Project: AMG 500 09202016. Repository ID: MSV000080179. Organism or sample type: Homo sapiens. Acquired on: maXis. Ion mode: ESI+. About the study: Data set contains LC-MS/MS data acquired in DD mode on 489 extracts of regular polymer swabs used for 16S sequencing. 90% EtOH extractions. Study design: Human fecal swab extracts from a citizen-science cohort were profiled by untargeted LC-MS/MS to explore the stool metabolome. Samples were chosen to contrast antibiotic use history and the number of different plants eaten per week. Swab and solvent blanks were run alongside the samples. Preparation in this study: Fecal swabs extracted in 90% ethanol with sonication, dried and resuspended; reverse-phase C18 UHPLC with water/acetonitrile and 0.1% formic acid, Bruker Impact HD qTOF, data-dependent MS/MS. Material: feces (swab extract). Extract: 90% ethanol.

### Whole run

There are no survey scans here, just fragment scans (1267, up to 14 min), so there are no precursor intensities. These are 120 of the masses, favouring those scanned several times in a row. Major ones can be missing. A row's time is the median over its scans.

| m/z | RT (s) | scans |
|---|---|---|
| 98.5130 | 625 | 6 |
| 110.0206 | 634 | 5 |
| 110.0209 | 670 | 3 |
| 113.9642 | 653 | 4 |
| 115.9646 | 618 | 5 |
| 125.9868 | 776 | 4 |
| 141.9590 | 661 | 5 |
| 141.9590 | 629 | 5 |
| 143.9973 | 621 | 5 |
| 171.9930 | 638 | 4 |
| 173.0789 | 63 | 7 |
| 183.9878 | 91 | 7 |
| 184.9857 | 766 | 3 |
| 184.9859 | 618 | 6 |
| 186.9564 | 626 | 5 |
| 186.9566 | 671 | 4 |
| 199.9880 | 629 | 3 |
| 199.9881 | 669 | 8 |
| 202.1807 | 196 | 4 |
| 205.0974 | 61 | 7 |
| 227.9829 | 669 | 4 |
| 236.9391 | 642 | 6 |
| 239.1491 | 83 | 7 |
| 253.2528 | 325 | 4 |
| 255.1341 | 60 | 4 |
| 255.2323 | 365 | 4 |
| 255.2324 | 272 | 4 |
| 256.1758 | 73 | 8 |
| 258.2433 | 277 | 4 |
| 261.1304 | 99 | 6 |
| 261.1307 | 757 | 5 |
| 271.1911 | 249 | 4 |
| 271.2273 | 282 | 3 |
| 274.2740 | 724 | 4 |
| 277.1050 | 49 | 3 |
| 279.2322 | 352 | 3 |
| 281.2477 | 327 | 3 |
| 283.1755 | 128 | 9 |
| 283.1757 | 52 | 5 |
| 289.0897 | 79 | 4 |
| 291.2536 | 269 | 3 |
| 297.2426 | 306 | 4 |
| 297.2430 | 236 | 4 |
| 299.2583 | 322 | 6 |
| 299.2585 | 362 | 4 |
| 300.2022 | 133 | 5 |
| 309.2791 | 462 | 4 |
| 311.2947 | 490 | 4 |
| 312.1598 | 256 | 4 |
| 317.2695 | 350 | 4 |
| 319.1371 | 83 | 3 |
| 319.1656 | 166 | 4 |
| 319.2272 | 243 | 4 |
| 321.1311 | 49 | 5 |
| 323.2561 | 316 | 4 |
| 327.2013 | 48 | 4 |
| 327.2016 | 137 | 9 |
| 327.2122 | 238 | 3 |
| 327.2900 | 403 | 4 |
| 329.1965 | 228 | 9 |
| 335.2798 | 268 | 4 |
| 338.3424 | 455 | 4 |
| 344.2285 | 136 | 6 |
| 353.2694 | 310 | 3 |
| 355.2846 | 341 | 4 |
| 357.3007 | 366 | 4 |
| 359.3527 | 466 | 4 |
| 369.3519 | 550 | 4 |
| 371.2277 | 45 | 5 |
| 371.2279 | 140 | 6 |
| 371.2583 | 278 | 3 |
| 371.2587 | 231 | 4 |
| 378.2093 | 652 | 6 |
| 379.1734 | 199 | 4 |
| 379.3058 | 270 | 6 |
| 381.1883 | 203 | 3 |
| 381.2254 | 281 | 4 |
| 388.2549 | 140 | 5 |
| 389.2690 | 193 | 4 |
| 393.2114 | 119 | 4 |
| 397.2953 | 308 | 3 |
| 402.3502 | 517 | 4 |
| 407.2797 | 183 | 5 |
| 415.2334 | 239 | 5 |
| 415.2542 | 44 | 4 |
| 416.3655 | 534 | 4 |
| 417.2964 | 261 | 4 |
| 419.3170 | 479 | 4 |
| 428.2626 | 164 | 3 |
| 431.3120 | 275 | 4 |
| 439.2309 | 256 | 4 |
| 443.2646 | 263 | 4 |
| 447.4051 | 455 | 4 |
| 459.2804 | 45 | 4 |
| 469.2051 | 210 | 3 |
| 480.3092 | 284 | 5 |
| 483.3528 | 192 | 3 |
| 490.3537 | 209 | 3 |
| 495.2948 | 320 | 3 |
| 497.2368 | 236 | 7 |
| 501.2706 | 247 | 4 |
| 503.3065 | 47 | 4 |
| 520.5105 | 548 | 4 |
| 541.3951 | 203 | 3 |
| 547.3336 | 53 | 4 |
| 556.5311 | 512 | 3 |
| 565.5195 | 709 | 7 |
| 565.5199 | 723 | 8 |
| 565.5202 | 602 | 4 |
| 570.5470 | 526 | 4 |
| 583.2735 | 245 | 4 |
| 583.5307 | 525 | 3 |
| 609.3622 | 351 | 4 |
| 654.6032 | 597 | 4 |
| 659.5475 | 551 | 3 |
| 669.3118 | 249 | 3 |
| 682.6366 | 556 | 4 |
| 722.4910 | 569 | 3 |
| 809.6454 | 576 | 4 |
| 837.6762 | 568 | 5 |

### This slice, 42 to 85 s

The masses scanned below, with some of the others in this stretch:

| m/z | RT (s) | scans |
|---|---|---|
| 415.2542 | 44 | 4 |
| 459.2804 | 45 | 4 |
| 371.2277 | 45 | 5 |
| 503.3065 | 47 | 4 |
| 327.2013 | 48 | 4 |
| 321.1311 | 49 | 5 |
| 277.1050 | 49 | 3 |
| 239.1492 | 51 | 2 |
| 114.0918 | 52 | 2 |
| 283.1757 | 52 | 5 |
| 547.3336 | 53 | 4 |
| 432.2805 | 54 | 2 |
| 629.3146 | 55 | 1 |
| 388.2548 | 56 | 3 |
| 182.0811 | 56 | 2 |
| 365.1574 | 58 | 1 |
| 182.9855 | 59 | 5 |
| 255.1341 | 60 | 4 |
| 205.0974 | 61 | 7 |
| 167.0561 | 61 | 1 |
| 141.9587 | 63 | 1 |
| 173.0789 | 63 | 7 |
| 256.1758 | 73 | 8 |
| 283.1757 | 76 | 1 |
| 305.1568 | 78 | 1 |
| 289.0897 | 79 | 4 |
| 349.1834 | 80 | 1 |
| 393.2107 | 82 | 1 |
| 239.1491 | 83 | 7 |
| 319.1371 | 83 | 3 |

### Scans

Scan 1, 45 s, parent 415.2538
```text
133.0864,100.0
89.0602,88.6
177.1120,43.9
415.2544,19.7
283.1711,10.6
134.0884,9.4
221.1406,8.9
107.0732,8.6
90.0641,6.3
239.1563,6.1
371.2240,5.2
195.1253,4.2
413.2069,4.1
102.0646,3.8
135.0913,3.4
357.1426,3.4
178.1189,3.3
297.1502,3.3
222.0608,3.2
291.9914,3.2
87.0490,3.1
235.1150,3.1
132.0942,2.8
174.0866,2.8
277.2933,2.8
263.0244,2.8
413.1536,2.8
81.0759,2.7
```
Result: Likely Nonaethylene glycol, OCCOCCOCCOCCOCCOCCOCCOCCOCCO (C18H38O10, [M+H]+). A better scan would help confirm this. Confidence 0.77.
Candidates for C18H38O10 [M+H]+, with the chance of each: Nonaethylene glycol, OCCOCCOCCOCCOCCOCCOCCOCCOCCO 0.77; COCOCOCCCOCOCCCOCOCCCOCCOCCO 0.05; OCCOCCOCCOCC(COCCO)COCCOCCOCCO 0.03; something else 0.15
Peak assignments: 89.0602 = C4H9O2+ (piece *CCOCCO); 133.0864 = C6H13O3+ (piece *CCOCCOCCO); 177.1120 = C8H17O4+ (piece *CCOCCOCCOCCO); 415.2544 = precursor

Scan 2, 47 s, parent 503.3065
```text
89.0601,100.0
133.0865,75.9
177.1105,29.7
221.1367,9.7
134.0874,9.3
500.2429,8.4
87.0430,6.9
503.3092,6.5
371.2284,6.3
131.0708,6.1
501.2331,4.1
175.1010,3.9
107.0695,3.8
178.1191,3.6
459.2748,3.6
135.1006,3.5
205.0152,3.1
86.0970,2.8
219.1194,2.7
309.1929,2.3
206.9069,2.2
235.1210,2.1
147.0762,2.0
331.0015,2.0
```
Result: Likely undecaethylene glycol, OCCOCCOCCOCCOCCOCCOCCOCCOCCOCCOCCO (C22H46O12, [M+H]+). Confidence 0.78. Likely class: Organooxygen compounds. A better scan would help confirm this.
Candidates for C22H46O12 [M+H]+, with the chance of each: undecaethylene glycol, OCCOCCOCCOCCOCCOCCOCCOCCOCCOCCOCCO 0.78; something else 0.22
Peak assignments: 89.0601 = C4H9O2+ (piece *CCOCCO); 131.0708 = C6H11O3+; 133.0865 = C6H13O3+ (piece *CCOCCOCCO); 371.2284 = C16H35O9+ (piece *OCCOCCOCCOCCOCCOCCOCCOCCO); 503.3092 = precursor

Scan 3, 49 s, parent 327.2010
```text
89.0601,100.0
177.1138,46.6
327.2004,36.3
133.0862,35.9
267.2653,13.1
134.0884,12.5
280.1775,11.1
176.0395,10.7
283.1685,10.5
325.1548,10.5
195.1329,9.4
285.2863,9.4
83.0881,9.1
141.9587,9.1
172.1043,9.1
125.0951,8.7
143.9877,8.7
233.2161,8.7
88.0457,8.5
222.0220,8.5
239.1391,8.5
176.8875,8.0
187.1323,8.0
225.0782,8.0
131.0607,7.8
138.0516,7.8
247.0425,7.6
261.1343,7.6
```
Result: Tentative composition C14H31O8+. Confidence 0.88. Likely class: Organooxygen compounds. May be an in-source fragment.
Peak assignments: 89.0601 = C4H9O2+; 133.0862 = C6H13O3+; 261.1343 = C12H21O6+; 327.2004 = precursor

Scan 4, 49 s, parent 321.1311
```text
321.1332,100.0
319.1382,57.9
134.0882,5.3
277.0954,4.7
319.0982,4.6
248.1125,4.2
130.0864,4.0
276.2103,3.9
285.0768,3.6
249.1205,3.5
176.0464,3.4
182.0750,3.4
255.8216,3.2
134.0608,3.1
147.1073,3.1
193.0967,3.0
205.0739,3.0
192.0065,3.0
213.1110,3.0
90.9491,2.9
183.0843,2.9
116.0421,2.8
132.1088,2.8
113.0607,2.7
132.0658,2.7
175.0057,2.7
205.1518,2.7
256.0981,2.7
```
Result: Tentative composition C12H26KO7+. Another ion of the same compound would help confirm this.

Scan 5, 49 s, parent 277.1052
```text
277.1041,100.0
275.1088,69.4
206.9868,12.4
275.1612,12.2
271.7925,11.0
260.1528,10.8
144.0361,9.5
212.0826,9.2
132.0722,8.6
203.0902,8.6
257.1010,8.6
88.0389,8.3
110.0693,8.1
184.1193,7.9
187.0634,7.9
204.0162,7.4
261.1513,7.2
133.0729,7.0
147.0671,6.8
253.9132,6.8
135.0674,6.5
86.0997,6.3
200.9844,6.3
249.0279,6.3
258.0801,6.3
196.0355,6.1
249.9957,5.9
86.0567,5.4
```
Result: Tentative composition C10H22KO6+. Another ion of the same compound would help confirm this.

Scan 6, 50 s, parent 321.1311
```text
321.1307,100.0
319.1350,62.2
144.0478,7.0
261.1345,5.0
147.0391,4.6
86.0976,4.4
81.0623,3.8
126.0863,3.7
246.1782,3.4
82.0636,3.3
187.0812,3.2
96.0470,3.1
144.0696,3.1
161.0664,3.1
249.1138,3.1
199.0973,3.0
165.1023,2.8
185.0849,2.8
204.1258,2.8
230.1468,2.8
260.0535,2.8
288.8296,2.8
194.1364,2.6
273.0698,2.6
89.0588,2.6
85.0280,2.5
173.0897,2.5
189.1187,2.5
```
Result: Tentative composition C12H26KO7+. Another ion of the same compound would help confirm this.

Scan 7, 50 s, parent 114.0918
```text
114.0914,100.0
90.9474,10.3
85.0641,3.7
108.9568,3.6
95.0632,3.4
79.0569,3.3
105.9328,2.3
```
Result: Tentative composition C6H12NO+.

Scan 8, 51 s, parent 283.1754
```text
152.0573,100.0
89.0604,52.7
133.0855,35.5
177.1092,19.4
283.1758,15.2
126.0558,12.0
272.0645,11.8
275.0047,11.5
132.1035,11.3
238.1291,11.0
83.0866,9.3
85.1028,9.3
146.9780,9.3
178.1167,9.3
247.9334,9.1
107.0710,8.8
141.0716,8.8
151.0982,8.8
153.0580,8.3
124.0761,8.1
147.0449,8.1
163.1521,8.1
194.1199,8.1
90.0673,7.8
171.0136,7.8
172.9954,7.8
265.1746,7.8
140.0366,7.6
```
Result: Ion formula C12H27O7+; adduct and structure open. A better scan would help confirm this. Some main peaks are unassigned, so the spectrum may be mixed.

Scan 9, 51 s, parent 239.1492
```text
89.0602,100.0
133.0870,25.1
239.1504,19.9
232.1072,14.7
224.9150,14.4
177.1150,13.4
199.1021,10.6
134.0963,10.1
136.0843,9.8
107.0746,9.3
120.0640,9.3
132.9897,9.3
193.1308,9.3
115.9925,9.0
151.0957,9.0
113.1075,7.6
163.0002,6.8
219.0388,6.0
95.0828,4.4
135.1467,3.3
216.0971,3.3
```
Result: [M+H]+ of C10H22O6; a weak lead is pentaethylene glycol, OCCOCCOCCOCCOCCO or something close to it. Confidence 0.53.
Candidates for C10H22O6 [M+H]+, with the chance of each: pentaethylene glycol, OCCOCCOCCOCCOCCO 0.44; something else 0.56
Peak assignments: 89.0602 = C4H9O2+; 133.0870 = C6H13O3+; 239.1504 = precursor

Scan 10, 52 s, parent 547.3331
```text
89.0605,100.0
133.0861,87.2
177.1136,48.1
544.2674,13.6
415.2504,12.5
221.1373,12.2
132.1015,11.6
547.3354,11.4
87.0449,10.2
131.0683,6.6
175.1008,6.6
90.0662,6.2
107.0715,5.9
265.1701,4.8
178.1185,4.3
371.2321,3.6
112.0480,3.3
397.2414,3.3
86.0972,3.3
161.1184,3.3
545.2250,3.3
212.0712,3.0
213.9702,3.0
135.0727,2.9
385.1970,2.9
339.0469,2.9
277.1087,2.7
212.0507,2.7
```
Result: Likely dodecaethylene glycol, OCCOCCOCCOCCOCCOCCOCCOCCOCCOCCOCCOCCO (C24H50O13, [M+H]+). Confidence 0.78. Likely class: Organooxygen compounds. A better scan would help confirm this.
Candidates for C24H50O13 [M+H]+, with the chance of each: dodecaethylene glycol, OCCOCCOCCOCCOCCOCCOCCOCCOCCOCCOCCOCCO 0.78; OCCOCCOCCOCCOCCOCCCCOCCOCCOCCOCCOCCOO 0.03; something else 0.19
Peak assignments: 87.0449 = C4H7O2+; 89.0605 = C4H9O2+ (piece *CCOCCO); 107.0715 = C4H11O3+ (piece *OCCOCCO); 133.0861 = C6H13O3+ (piece *CCOCCOCCO); 177.1136 = C8H17O4+ (piece *CCOCCOCCOCCO); 547.3354 = precursor

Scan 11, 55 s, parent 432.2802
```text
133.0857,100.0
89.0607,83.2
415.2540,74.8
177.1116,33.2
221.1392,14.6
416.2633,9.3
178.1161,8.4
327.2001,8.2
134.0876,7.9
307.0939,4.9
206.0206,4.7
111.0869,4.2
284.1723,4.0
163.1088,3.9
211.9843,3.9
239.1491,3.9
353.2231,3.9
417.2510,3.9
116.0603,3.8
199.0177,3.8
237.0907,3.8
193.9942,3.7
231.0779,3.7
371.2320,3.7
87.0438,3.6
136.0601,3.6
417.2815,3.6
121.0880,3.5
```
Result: Likely Nonaethylene glycol, OCCOCCOCCOCCOCCOCCOCCOCCOCCO (C18H38O10, [M+NH4]+). Confidence 0.84. Likely class: Organooxygen compounds.
Candidates for C18H38O10 [M+NH4]+, with the chance of each: Nonaethylene glycol, OCCOCCOCCOCCOCCOCCOCCOCCOCCO 0.84; something else 0.16
Peak assignments: 89.0607 = C4H9O2+ (piece *CCOCCO); 133.0857 = C6H13O3+ (piece *CCOCCOCCO); 221.1392 = C10H21O5+ (piece *CCOCCOCCOCCOCCO); 415.2540 = C18H39O10+ (NH3 lost)

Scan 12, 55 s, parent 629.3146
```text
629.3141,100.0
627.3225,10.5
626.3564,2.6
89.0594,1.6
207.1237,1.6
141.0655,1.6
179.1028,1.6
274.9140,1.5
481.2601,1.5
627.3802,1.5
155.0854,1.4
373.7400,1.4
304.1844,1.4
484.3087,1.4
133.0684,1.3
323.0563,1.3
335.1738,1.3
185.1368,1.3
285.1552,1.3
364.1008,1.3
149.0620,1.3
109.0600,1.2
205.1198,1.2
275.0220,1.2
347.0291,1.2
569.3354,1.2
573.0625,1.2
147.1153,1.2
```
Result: Fragments with one fitting formula: 155.0854 C12H11+, 141.0655 C6H9N2O2+, 89.0594 C4H9O2+. Possible markers: 89.0594 (polyethylene glycol unit).

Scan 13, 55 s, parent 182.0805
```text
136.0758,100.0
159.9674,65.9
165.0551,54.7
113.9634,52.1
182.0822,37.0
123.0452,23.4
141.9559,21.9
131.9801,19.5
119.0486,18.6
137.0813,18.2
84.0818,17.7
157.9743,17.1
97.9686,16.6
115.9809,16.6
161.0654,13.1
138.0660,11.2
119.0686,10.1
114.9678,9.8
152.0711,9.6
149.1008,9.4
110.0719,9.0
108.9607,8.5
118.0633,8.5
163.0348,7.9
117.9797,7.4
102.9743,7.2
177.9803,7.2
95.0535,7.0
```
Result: Likely Tyrosine, NC(Cc1ccc(O)cc1)C(=O)O (C9H11NO3, [M+H]+).

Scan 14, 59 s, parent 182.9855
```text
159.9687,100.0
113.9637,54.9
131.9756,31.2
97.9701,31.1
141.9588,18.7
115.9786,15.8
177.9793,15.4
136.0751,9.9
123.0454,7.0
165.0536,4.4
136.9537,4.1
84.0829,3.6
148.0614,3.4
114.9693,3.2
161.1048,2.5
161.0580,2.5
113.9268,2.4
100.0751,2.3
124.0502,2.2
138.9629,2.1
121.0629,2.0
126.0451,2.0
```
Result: Likely inorganic or metal-containing ion. Confidence 0.80.

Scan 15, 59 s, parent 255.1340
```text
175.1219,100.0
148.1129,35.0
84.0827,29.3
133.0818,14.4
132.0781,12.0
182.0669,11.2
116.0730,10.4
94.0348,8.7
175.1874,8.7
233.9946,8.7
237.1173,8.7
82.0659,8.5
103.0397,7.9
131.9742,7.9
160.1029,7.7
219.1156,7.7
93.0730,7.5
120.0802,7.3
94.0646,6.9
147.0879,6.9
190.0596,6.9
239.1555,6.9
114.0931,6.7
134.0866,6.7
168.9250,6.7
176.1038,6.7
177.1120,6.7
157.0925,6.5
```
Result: Ion formula C12H19N2O4+; adduct and structure open.

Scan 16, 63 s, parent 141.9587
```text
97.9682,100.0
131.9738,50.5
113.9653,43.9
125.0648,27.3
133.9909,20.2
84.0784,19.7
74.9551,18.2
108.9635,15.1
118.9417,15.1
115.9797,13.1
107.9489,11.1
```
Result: Likely inorganic or metal-containing ion. Confidence 0.80.

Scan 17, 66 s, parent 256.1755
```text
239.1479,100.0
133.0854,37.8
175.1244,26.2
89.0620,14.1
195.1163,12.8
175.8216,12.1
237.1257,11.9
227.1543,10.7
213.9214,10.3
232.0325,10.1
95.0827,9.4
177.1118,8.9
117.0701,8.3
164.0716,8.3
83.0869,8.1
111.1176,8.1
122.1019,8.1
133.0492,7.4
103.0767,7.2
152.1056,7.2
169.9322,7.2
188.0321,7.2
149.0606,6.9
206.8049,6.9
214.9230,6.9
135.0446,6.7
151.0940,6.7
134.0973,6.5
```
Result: Fragments with one fitting formula: 111.1176 C8H15+.

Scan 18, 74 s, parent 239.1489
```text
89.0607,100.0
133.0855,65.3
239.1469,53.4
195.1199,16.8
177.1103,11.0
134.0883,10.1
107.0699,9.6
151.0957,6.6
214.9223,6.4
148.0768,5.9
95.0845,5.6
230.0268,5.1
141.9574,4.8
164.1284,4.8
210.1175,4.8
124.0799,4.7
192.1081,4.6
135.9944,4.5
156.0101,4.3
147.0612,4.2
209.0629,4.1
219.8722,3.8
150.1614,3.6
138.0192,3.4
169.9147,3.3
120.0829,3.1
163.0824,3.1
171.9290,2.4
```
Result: Fragments with one fitting formula: 107.0699 C4H11O3+, 89.0607 C4H9O2+. Possible markers: 89.0607 (polyethylene glycol unit). Formula candidates: C10H23O6+ 0.35.

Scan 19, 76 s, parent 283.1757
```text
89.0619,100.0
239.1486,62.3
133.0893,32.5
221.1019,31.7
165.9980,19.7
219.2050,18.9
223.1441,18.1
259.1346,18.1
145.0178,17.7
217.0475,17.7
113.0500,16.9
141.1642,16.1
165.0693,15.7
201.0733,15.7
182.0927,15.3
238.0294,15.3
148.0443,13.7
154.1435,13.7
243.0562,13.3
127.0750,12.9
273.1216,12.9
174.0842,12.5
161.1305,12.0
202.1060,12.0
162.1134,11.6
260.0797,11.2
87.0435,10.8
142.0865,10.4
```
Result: Tentative composition C12H27O7+. Some main peaks are unassigned, so the spectrum may be mixed.

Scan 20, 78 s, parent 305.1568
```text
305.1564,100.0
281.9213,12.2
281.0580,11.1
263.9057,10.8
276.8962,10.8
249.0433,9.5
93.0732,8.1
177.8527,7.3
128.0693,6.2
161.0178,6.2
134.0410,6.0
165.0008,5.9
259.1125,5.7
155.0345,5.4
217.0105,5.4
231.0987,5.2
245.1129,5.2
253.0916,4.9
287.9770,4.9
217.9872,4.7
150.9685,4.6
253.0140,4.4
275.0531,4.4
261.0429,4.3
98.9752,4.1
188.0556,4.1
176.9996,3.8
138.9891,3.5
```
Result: Tentative composition C12H26NaO7+. Another ion of the same compound would help confirm this.

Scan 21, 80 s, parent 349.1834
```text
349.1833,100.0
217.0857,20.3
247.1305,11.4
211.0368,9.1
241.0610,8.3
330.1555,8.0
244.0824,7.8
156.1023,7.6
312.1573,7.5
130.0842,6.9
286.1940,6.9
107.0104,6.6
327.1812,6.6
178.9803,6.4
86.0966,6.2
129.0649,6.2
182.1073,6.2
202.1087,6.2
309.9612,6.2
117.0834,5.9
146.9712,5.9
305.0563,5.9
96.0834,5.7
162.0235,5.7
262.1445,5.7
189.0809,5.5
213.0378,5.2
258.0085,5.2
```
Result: Fragments with one fitting formula: 156.1023 C8H14NO2+, 86.0966 C5H12N+. Possible markers: 86.0966 (leucine or isoleucine immonium).

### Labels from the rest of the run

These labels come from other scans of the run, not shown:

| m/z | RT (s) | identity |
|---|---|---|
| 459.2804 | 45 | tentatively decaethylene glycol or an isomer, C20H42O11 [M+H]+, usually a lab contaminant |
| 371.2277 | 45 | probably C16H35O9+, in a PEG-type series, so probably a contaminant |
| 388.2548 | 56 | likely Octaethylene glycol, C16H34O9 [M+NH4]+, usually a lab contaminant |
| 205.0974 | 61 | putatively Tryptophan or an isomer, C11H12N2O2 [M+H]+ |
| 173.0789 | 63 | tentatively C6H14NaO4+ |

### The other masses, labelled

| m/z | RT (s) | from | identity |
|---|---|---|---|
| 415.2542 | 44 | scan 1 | likely Nonaethylene glycol, C18H38O10 [M+H]+, usually a lab contaminant |
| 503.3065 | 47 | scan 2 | likely undecaethylene glycol, C22H46O12 [M+H]+, usually a lab contaminant |
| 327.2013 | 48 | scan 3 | tentatively C14H31O8+, in a PEG-type series, so probably a contaminant |
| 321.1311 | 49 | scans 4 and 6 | tentatively C12H26KO7+ |
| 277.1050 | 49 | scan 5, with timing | probably [M+K]+ of the molecule that gives 239.1492 (tentatively pentaethylene glycol or an isomer), usually a lab contaminant |
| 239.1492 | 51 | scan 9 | tentatively pentaethylene glycol or an isomer, C10H22O6 [M+H]+, usually a lab contaminant |
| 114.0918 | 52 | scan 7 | tentatively C6H12NO+ |
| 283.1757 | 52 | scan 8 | probably C12H27O7+ (the spectrum may be mixed), in a PEG-type series, so probably a contaminant |
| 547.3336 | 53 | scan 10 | likely dodecaethylene glycol, C24H50O13 [M+H]+, usually a lab contaminant |
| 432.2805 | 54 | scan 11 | likely Nonaethylene glycol, C18H38O10 [M+NH4]+, usually a lab contaminant |
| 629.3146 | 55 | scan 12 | unknown |
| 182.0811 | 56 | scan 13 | likely Tyrosine, C9H11NO3 [M+H]+ |
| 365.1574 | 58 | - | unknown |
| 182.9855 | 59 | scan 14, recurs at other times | probably an inorganic or metal-containing ion (perhaps background, or a peak's tail) |
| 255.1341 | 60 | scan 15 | probably C12H19N2O4+ |
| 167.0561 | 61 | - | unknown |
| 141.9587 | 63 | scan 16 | probably an inorganic or metal-containing ion |
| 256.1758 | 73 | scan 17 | unknown |
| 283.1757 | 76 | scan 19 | tentatively C12H27O7+ (the spectrum may be mixed), in a PEG-type series, so probably a contaminant |
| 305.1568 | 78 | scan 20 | tentatively C12H26NaO7+ |
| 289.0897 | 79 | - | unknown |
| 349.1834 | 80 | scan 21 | unknown |
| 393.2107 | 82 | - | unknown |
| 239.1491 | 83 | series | likely a PEG-type polymer or detergent, one of a series 44.026 Da apart in neutral mass |
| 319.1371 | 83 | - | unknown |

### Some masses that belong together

- At 51 s, 2 masses probably come from one molecule, tentatively pentaethylene glycol or an isomer (C10H22O6), usually a lab contaminant: 239.1492 [M+H]+ and 277.1050 [M+K]+.